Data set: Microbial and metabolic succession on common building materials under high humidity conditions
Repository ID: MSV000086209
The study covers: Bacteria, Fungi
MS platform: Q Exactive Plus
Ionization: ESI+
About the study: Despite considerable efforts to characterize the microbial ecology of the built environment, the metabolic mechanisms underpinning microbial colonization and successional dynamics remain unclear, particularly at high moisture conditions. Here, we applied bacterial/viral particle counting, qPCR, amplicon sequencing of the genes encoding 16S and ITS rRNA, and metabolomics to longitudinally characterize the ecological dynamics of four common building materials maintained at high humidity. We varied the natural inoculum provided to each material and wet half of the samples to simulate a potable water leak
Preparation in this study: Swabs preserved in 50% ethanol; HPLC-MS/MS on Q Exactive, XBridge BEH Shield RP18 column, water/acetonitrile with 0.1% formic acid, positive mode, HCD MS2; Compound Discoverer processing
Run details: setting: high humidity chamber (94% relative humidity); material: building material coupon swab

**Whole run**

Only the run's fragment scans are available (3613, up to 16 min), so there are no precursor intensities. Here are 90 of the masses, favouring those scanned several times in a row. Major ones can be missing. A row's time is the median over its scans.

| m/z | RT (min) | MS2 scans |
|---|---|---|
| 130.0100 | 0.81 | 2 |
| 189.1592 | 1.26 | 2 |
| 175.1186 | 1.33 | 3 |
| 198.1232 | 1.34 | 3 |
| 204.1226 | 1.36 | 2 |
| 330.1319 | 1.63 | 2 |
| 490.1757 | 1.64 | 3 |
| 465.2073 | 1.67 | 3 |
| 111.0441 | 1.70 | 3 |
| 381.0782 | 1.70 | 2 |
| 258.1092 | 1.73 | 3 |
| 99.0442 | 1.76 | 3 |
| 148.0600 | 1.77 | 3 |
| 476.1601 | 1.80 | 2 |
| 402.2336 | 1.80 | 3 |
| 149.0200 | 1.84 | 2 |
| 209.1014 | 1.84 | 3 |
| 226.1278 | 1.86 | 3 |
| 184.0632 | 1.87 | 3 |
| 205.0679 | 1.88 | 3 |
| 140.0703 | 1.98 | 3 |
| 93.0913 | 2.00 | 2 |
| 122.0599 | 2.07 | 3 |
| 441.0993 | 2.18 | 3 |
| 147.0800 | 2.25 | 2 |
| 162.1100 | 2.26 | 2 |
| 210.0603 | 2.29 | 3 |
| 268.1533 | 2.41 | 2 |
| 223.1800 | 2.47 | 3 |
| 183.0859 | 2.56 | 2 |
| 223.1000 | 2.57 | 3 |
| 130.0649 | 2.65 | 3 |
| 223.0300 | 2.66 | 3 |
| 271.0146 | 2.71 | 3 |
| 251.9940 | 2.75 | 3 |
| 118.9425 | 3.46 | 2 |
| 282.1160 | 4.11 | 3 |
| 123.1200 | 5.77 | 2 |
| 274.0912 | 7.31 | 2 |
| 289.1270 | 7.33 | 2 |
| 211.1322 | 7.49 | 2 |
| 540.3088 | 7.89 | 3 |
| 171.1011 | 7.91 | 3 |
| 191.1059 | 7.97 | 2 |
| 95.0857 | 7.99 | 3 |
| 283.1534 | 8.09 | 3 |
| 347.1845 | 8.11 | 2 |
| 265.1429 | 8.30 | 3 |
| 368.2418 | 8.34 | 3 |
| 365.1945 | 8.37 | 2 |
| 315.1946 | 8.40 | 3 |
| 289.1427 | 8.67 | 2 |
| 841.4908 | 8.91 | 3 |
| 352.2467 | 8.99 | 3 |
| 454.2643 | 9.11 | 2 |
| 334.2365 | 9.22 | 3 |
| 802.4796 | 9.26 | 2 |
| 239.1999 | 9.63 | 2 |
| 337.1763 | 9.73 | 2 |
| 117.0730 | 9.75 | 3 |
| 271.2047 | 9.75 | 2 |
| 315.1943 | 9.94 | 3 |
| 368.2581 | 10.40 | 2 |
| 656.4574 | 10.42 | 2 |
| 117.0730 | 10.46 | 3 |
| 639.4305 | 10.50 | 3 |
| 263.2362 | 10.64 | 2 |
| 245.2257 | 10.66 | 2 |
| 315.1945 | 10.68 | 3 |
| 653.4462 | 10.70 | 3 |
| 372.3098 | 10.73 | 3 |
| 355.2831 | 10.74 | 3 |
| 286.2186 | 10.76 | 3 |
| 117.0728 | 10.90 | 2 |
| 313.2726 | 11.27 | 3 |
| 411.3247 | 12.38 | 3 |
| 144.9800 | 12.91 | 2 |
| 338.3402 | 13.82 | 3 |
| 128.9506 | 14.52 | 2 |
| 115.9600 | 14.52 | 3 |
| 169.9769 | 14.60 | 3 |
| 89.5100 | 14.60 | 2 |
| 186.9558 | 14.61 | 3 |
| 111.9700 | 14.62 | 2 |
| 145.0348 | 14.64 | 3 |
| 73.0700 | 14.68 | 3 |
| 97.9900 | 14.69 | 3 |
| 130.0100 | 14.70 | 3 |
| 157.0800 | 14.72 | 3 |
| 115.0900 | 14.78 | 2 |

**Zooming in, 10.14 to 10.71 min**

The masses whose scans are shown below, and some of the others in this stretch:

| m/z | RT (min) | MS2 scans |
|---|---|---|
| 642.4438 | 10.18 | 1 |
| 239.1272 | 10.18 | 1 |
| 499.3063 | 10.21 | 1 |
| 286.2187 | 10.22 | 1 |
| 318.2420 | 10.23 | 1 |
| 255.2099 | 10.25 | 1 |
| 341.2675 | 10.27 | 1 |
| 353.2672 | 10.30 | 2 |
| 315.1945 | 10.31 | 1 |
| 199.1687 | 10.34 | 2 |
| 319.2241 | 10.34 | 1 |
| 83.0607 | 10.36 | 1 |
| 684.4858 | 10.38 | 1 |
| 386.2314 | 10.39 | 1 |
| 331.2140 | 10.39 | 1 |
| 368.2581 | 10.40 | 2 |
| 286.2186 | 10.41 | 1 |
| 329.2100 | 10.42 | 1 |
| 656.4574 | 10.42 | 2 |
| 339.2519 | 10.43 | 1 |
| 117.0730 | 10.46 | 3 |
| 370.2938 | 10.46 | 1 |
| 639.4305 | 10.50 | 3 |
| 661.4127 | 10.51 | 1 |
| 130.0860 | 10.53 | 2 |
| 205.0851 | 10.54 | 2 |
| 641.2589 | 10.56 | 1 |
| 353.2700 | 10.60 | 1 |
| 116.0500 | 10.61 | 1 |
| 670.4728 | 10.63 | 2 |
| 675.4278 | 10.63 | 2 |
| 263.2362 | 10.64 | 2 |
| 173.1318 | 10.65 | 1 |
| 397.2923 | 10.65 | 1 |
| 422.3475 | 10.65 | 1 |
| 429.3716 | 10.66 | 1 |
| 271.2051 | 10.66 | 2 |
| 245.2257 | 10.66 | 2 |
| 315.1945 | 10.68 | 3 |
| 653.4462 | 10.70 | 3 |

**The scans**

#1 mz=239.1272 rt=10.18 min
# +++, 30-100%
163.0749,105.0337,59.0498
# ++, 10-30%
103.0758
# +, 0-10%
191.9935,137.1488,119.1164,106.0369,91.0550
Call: Likely formula C13H18O4 ([M+H]+, ion C13H19O4+).
Chance of each structure for C13H18O4 [M+H]+:
- 2-[2-(2-methoxyethoxy)ethoxy]-1-phenylethanone, COCCOCCOCC(=O)c1ccccc1, p=14%
- 1-(2-hydroxypropoxy)propan-2-yl benzoate, CC(O)COCC(C)OC(=O)c1ccccc1, p=9%
- something else, p=77%
Fragment ions:
- 59.0498: C3H7O+ (loss of C10H12O3)
- 91.0550: C7H7+ (loss of C6H12O4)
- 103.0758: C5H11O2+ (loss of C8H8O2)
- 105.0337: C7H5O+ (loss of C6H14O3)
- 163.0749: C10H11O2+ (loss of C3H8O2)

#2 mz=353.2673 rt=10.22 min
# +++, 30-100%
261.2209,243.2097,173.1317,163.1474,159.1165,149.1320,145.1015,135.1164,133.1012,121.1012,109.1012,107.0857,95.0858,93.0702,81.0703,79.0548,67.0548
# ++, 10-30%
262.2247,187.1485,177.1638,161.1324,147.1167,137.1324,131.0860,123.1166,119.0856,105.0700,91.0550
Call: [M+H]+ of MG 18:3, C21H36O4.
Fragment ions:
- 67.0548: C5H7+
- 79.0548: C6H7+
- 81.0703: C6H9+
- 91.0550: C7H7+
- 93.0702: C7H9+
- 95.0858: C7H11+
- 105.0700: C8H9+
- 107.0857: C8H11+
- 109.1012: C8H13+
- 119.0856: C9H11+
- 121.1012: C9H13+
- 123.1166: C9H15+
- 131.0860: C10H11+
- 133.1012: C10H13+
- 135.1164: C10H15+
- 137.1324: C10H17+
- 145.1015: C11H13+
- 147.1167: C11H15+
- 149.1320: C11H17+
- 159.1165: C12H15+
- 161.1324: C12H17+ (loss of C9H20O4)
- 163.1474: C12H19+ (loss of C9H18O4)
- 173.1317: C13H17+
- 177.1638: C13H21+ (loss of C8H16O4)
- 187.1485: C14H19+
- 243.2097: C18H27+
- 261.2209: C18H29O+ (loss of C3H8O3)

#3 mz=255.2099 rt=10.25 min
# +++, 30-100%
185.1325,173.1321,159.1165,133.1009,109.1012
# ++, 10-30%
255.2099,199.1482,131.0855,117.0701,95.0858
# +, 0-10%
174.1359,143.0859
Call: The ion is C19H27+.
Chance of each structure:
- 18-Norabieta-8,11,13-trien-4-ol, CC(C)c1ccc2c(c1)CCC1C(C)(O)CCCC21C as [M+H-H2O]+, p=38%
- C=C1CCCC2(C)c3ccc(C(C)C)cc3CCC12 as [M+H]+, p=17%
- CC1=CCC2(C)c3ccc(C(C)C)cc3CCC2C1 as [M+H]+, p=4%
- something else, p=41%
Fragment ions:
- 95.0858: C7H11+ (loss of C12H16)
- 109.1012: C8H13+ (loss of C11H14)
- 117.0701: C9H9+ (loss of C10H18)
- 131.0855: C10H11+ (loss of C9H16)
- 133.1009: C10H13+ (loss of C9H14)
- 143.0859: C11H11+ (loss of C8H16)
- 159.1165: C12H15+ (loss of C7H12)
- 173.1321: C13H17+ (loss of C6H10)
- 185.1325: C14H17+ (loss of C5H10)
- 199.1482: C15H19+ (loss of C4H8)
- 255.2099: C19H27+ precursor

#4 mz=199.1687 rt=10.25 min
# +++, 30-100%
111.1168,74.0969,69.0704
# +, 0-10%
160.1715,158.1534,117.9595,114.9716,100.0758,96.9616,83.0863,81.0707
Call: Likely formula C12H22O2 ([M+H]+, ion C12H23O2+).
Fragment ions:
- 69.0704: C5H9+ (loss of C7H14O2)
- 81.0707: C6H9+ (loss of C6H14O2)
- 83.0863: C6H11+ (loss of C6H12O2)
- 111.1168: C8H15+ (loss of C4H8O2)

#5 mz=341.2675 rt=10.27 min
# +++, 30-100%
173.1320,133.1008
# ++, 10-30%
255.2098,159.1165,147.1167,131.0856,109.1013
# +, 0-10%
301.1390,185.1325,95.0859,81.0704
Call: Likely formula C20H36O4 ([M+H]+, ion C20H37O4+).
Chance of each structure for C20H36O4 [M+H]+:
- 4-[bis(4-hydroxycyclohexyl)methyl]-2-methoxycyclohexan-1-ol, COC1CC(C(C2CCC(O)CC2)C2CCC(O)CC2)CCC1O, p=7%
- CCCCCC(O)C=CC1CCC(O)C1CCC(C)CC(=O)OC, p=6%
- Prostaglandin F2.alpha. Alcohol, CCCCCC(O)C=CC1C(O)CC(O)C1CC=CCCCCO, p=5%
- something else, p=82%
Fragment ions:
- 81.0704: C6H9+
- 95.0859: C7H11+
- 109.1013: C8H13+
- 131.0856: C10H11+
- 133.1008: C10H13+
- 147.1167: C11H15+
- 159.1165: C12H15+
- 173.1320: C13H17+
- 185.1325: C14H17+
- 255.2098: C19H27+

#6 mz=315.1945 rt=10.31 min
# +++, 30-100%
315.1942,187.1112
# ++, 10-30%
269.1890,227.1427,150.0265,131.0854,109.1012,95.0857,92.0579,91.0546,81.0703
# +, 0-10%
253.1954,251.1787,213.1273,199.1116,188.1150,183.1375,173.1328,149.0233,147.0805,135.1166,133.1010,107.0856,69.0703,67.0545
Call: The ion is C20H27O3+. Likely class: Prenol lipids.
Fragment ions:
- 67.0545: C5H7+
- 69.0703: C5H9+
- 81.0703: C6H9+
- 91.0546: C7H7+
- 95.0857: C7H11+
- 107.0856: C8H11+
- 109.1012: C8H13+
- 131.0854: C10H11+ (loss of C10H16O3)
- 133.1010: C10H13+ (loss of C10H14O3)
- 135.1166: C10H15+ (loss of C10H12O3)
- 147.0805: C10H11O+ (loss of C10H16O2)
- 149.0233: C8H5O3+ (loss of C12H22)
- 173.1328: C13H17+ (loss of C7H10O3)
- 183.1375: C11H19O2+ (loss of C9H8O)
- 187.1112: C13H15O+ (loss of C7H12O2)
- 199.1116: C14H15O+ (loss of C6H12O2)
- 213.1273: C15H17O+ (loss of C5H10O2)
- 227.1427: C16H19O+ (loss of C4H8O2)
- 251.1787: C19H23+ (loss of CH2O2 + H2O)
- 253.1954: C19H25+ (loss of CH2O3)
- 269.1890: C19H25O+ (loss of CH2O2)
- 315.1942: C20H27O3+ precursor

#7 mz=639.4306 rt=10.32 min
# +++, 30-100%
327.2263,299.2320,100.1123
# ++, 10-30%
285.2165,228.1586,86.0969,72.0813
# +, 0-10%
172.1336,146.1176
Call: The ion is C33H59N4O8+. Likely class: Peptidomimetics.
Fragment ions:
- 72.0813: C4H10N+
- 86.0969: C5H12N+
- 100.1123: C6H14N+
- 146.1176: C7H16NO2+
- 172.1336: C9H18NO2+
- 285.2165: C15H29N2O3+
- 299.2320: C16H31N2O3+

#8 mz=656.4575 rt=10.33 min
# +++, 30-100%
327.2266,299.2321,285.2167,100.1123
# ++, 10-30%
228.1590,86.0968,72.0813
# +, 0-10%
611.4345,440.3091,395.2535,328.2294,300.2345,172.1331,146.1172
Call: Likely formula C33H58N4O8 ([M+NH4]+, ion C33H62N5O8+). Likely class: Peptidomimetics.
Chance of each structure for C33H58N4O8 [M+NH4]+:
- CC(C)CC1NC(=O)C(C(C)C)NC(=O)CC(C)COC(=O)C(CC(C)C)N(C)C(=O)C(C(C)C)NC(=O)C(C(C)C)OC1=O, p=16%
- Sporidesmolide-I, CC(C)CC1N=C(O)C(C(C)C)N=C(O)C(C(C)C)OC(=O)C(CC(C)C)N(C)C(=O)C(C(C)C)N=C(O)C(C(C)C)OC1=O, p=7%
- something else, p=77%
Fragment ions:
- 72.0813: C4H10N+
- 86.0968: C5H12N+
- 100.1123: C6H14N+
- 146.1172: C7H16NO2+
- 172.1331: C9H18NO2+
- 228.1590: C12H22NO3+
- 285.2167: C15H29N2O3+
- 395.2535: C21H35N2O5+
- 440.3091: C18H42N5O7+

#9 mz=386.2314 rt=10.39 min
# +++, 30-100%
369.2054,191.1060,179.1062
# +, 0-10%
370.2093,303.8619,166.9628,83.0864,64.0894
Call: Ion formula probably C23H32NO4+.
Fragment ions:
- 83.0864: C6H11+
- 179.1062: C11H15O2+
- 191.1060: C12H15O2+ (loss of C11H17NO2)
- 369.2054: C23H29O4+ (loss of NH3)

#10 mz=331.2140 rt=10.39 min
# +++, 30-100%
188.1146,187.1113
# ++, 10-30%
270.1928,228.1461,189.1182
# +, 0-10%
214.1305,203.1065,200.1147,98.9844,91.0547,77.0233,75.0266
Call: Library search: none. Formula: undetermined. Low-mass fragments fit 91.0547 C7H7+, 77.0233 C2H5O3+.

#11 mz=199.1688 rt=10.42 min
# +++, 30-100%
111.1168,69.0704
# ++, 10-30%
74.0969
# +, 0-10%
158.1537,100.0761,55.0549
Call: Likely formula C12H22O2 ([M+H]+, ion C12H23O2+).
Fragment ions:
- 55.0549: C4H7+ (loss of C8H16O2)
- 69.0704: C5H9+ (loss of C7H14O2)
- 111.1168: C8H15+ (loss of C4H8O2)

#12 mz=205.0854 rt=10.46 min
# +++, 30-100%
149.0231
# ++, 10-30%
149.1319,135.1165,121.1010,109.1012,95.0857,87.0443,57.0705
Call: The ion is C12H13O3+. Likely class: Benzene and substituted derivatives.
Fragment ions:
- 57.0705: C4H9+ (loss of C8H4O3)
- 87.0443: C4H7O2+ (loss of C8H6O)
- 121.1010: C9H13+ (loss of C3O3)
- 149.0231: C8H5O3+ (loss of C4H8)

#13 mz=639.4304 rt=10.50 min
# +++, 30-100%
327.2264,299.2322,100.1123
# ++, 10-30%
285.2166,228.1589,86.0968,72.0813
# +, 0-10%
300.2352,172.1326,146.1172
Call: Appears at about the same time as scan 8, and the two masses fit one molecule, C33H58N4O8, as [M+NH4]+ there and [M+H]+ here. That would make the ion C33H59N4O8+.
Fragment ions:
- 72.0813: C4H10N+
- 86.0968: C5H12N+
- 100.1123: C6H14N+
- 146.1172: C7H16NO2+
- 172.1326: C9H18NO2+
- 228.1589: C12H22NO3+
- 285.2166: C15H29N2O3+
- 299.2322: C16H31N2O3+

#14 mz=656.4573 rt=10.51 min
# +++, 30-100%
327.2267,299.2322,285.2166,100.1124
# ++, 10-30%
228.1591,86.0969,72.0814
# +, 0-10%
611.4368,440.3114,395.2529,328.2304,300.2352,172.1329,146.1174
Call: Likely formula C33H58N4O8 ([M+NH4]+, ion C33H62N5O8+). Likely class: Peptidomimetics.
Chance of each structure for C33H58N4O8 [M+NH4]+:
- CC(C)CC1NC(=O)C(C(C)C)NC(=O)CC(C)COC(=O)C(CC(C)C)N(C)C(=O)C(C(C)C)NC(=O)C(C(C)C)OC1=O, p=16%
- Sporidesmolide-I, CC(C)CC1N=C(O)C(C(C)C)N=C(O)C(C(C)C)OC(=O)C(CC(C)C)N(C)C(=O)C(C(C)C)N=C(O)C(C(C)C)OC1=O, p=7%
- something else, p=77%
Fragment ions:
- 72.0814: C4H10N+
- 86.0969: C5H12N+
- 100.1124: C6H14N+
- 146.1174: C7H16NO2+
- 172.1329: C9H18NO2+
- 228.1591: C12H22NO3+
- 285.2166: C15H29N2O3+
- 299.2322: C16H31N2O3+
- 440.3114: C23H42N3O5+
- 611.4368: C32H59N4O7+ (loss of CH3NO)

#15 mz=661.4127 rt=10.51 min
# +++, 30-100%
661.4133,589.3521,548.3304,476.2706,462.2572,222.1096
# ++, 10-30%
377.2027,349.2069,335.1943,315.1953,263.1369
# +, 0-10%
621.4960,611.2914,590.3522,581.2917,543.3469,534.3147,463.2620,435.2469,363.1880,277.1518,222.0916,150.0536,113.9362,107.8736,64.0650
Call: Likely formula C33H58N4O8 ([M+Na]+, ion C33H58N4NaO8+). Likely class: Peptidomimetics.
Chance of each structure for C33H58N4O8 [M+Na]+:
- CC(C)CC1NC(=O)C(C(C)C)NC(=O)CC(C)COC(=O)C(CC(C)C)N(C)C(=O)C(C(C)C)NC(=O)C(C(C)C)OC1=O, p=14%
- Sporidesmolide-I, CC(C)CC1N=C(O)C(C(C)C)N=C(O)C(C(C)C)OC(=O)C(CC(C)C)N(C)C(=O)C(C(C)C)N=C(O)C(C(C)C)OC1=O, p=5%
- something else, p=81%
Fragment ions:
- 222.0916: C15H12NO+
- 263.1369: C12H20N2NaO3+
- 315.1953: C20H27O3+
- 462.2572: C22H37N3NaO6+ (loss of C11H21NO2)
- 534.3147: C26H45N3NaO7+ (loss of C7H13NO)
- 548.3304: C27H47N3NaO7+ (loss of C6H11NO)
- 661.4133: C33H58N4NaO8+ precursor

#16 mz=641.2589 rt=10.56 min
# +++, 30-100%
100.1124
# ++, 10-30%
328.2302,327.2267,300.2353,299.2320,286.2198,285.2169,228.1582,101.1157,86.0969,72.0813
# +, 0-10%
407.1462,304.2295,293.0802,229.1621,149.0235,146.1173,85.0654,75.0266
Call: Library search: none. Formula: undetermined. Low-mass fragments fit 100.1124 C6H14N+, 86.0969 C5H12N+, 72.0813 C4H10N+.

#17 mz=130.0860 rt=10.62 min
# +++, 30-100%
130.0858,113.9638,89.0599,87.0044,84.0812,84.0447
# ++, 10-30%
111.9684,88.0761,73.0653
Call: The ion is C6H12NO2+. Likely class: Carboxylic acids and derivatives.
Fragment ions:
- 73.0653: C4H9O+ (loss of C2H3NO)
- 84.0447: C4H6NO+ (loss of C2H6O)
- 84.0812: C5H10N+ (loss of CH2O2)
- 88.0761: C4H10NO+ (loss of C2H2O)
- 89.0599: C4H9O2+ (loss of C2H3N)
- 130.0858: C6H12NO2+ precursor

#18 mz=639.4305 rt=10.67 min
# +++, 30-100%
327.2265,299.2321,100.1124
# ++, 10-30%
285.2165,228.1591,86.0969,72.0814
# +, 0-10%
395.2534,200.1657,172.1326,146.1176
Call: This mass peaks at the same time as that of scan 8, and together they fit one molecule, C33H58N4O8, as [M+NH4]+ there and [M+H]+ here. That would make the ion C33H59N4O8+.
Fragment ions:
- 72.0814: C4H10N+
- 86.0969: C5H12N+
- 100.1124: C6H14N+
- 146.1176: C7H16NO2+
- 172.1326: C9H18NO2+
- 200.1657: C11H22NO2+
- 228.1591: C12H22NO3+
- 285.2165: C15H29N2O3+
- 299.2321: C16H31N2O3+
- 395.2534: C21H35N2O5+

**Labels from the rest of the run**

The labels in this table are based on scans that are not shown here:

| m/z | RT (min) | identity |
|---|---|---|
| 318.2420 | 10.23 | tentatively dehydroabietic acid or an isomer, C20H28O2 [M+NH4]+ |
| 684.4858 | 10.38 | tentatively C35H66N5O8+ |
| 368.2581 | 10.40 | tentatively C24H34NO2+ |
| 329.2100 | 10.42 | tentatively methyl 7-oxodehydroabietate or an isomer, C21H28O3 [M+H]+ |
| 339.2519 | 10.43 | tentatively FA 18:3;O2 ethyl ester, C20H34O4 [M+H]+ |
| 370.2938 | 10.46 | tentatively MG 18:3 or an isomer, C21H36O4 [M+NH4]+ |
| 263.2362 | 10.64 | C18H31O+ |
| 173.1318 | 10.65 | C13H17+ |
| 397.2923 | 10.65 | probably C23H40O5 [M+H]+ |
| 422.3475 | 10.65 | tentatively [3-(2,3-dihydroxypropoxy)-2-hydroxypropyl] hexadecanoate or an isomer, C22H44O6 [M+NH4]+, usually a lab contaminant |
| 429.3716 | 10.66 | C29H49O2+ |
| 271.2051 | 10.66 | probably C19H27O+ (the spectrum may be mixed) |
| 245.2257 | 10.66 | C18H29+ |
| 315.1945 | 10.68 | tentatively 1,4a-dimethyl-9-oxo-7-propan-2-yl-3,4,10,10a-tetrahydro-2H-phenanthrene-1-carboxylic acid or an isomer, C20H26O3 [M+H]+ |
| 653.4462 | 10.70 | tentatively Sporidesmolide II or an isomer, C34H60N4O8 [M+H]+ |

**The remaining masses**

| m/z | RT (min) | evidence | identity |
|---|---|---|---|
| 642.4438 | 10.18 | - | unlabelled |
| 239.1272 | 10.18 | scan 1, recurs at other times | probably C13H18O4 [M+H]+ (perhaps background, or a peak's tail) |
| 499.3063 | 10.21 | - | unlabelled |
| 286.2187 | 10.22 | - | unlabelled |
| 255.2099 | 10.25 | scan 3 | C19H27+ |
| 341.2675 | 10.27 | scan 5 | probably C20H36O4 [M+H]+ |
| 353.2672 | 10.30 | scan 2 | MG 18:3, C21H36O4 [M+H]+ |
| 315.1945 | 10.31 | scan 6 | C20H27O3+ |
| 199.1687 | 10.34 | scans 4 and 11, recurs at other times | probably C12H22O2 [M+H]+ (perhaps background, or a peak's tail) |
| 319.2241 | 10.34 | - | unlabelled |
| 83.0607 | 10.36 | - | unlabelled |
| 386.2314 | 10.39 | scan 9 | tentatively C23H32NO4+ |
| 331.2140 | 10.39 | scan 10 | unlabelled |
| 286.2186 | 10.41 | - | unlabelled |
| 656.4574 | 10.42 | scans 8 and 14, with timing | probably [M+NH4]+ of the molecule that gives 639.4305 (C33H58N4O8) |
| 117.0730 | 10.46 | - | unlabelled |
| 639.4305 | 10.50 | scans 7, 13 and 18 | probably C33H58N4O8 [M+H]+ |
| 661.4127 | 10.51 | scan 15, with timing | probably [M+Na]+ of the molecule that gives 639.4305 (C33H58N4O8) |
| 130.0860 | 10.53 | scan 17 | C6H12NO2+ |
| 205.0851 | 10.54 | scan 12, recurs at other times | C12H13O3+ (perhaps background, or a peak's tail) |
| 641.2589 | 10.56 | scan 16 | unlabelled |
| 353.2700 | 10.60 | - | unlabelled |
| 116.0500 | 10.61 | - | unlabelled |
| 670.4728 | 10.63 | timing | probably [M+NH4]+ of the molecule that gives 653.4462 (tentatively Sporidesmolide II or an isomer) |
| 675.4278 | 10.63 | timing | probably [M+Na]+ of the molecule that gives 653.4462 (tentatively Sporidesmolide II or an isomer) |

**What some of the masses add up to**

- At 10.50 min, 3 masses probably come from one molecule, C33H58N4O8: 639.4305 [M+H]+, 661.4127 [M+Na]+ and 656.4574 [M+NH4]+.
- At 10.70 min, 3 masses probably come from one molecule, tentatively Sporidesmolide II or an isomer (C34H60N4O8): 653.4462 [M+H]+, 675.4278 [M+Na]+ and 670.4728 [M+NH4]+.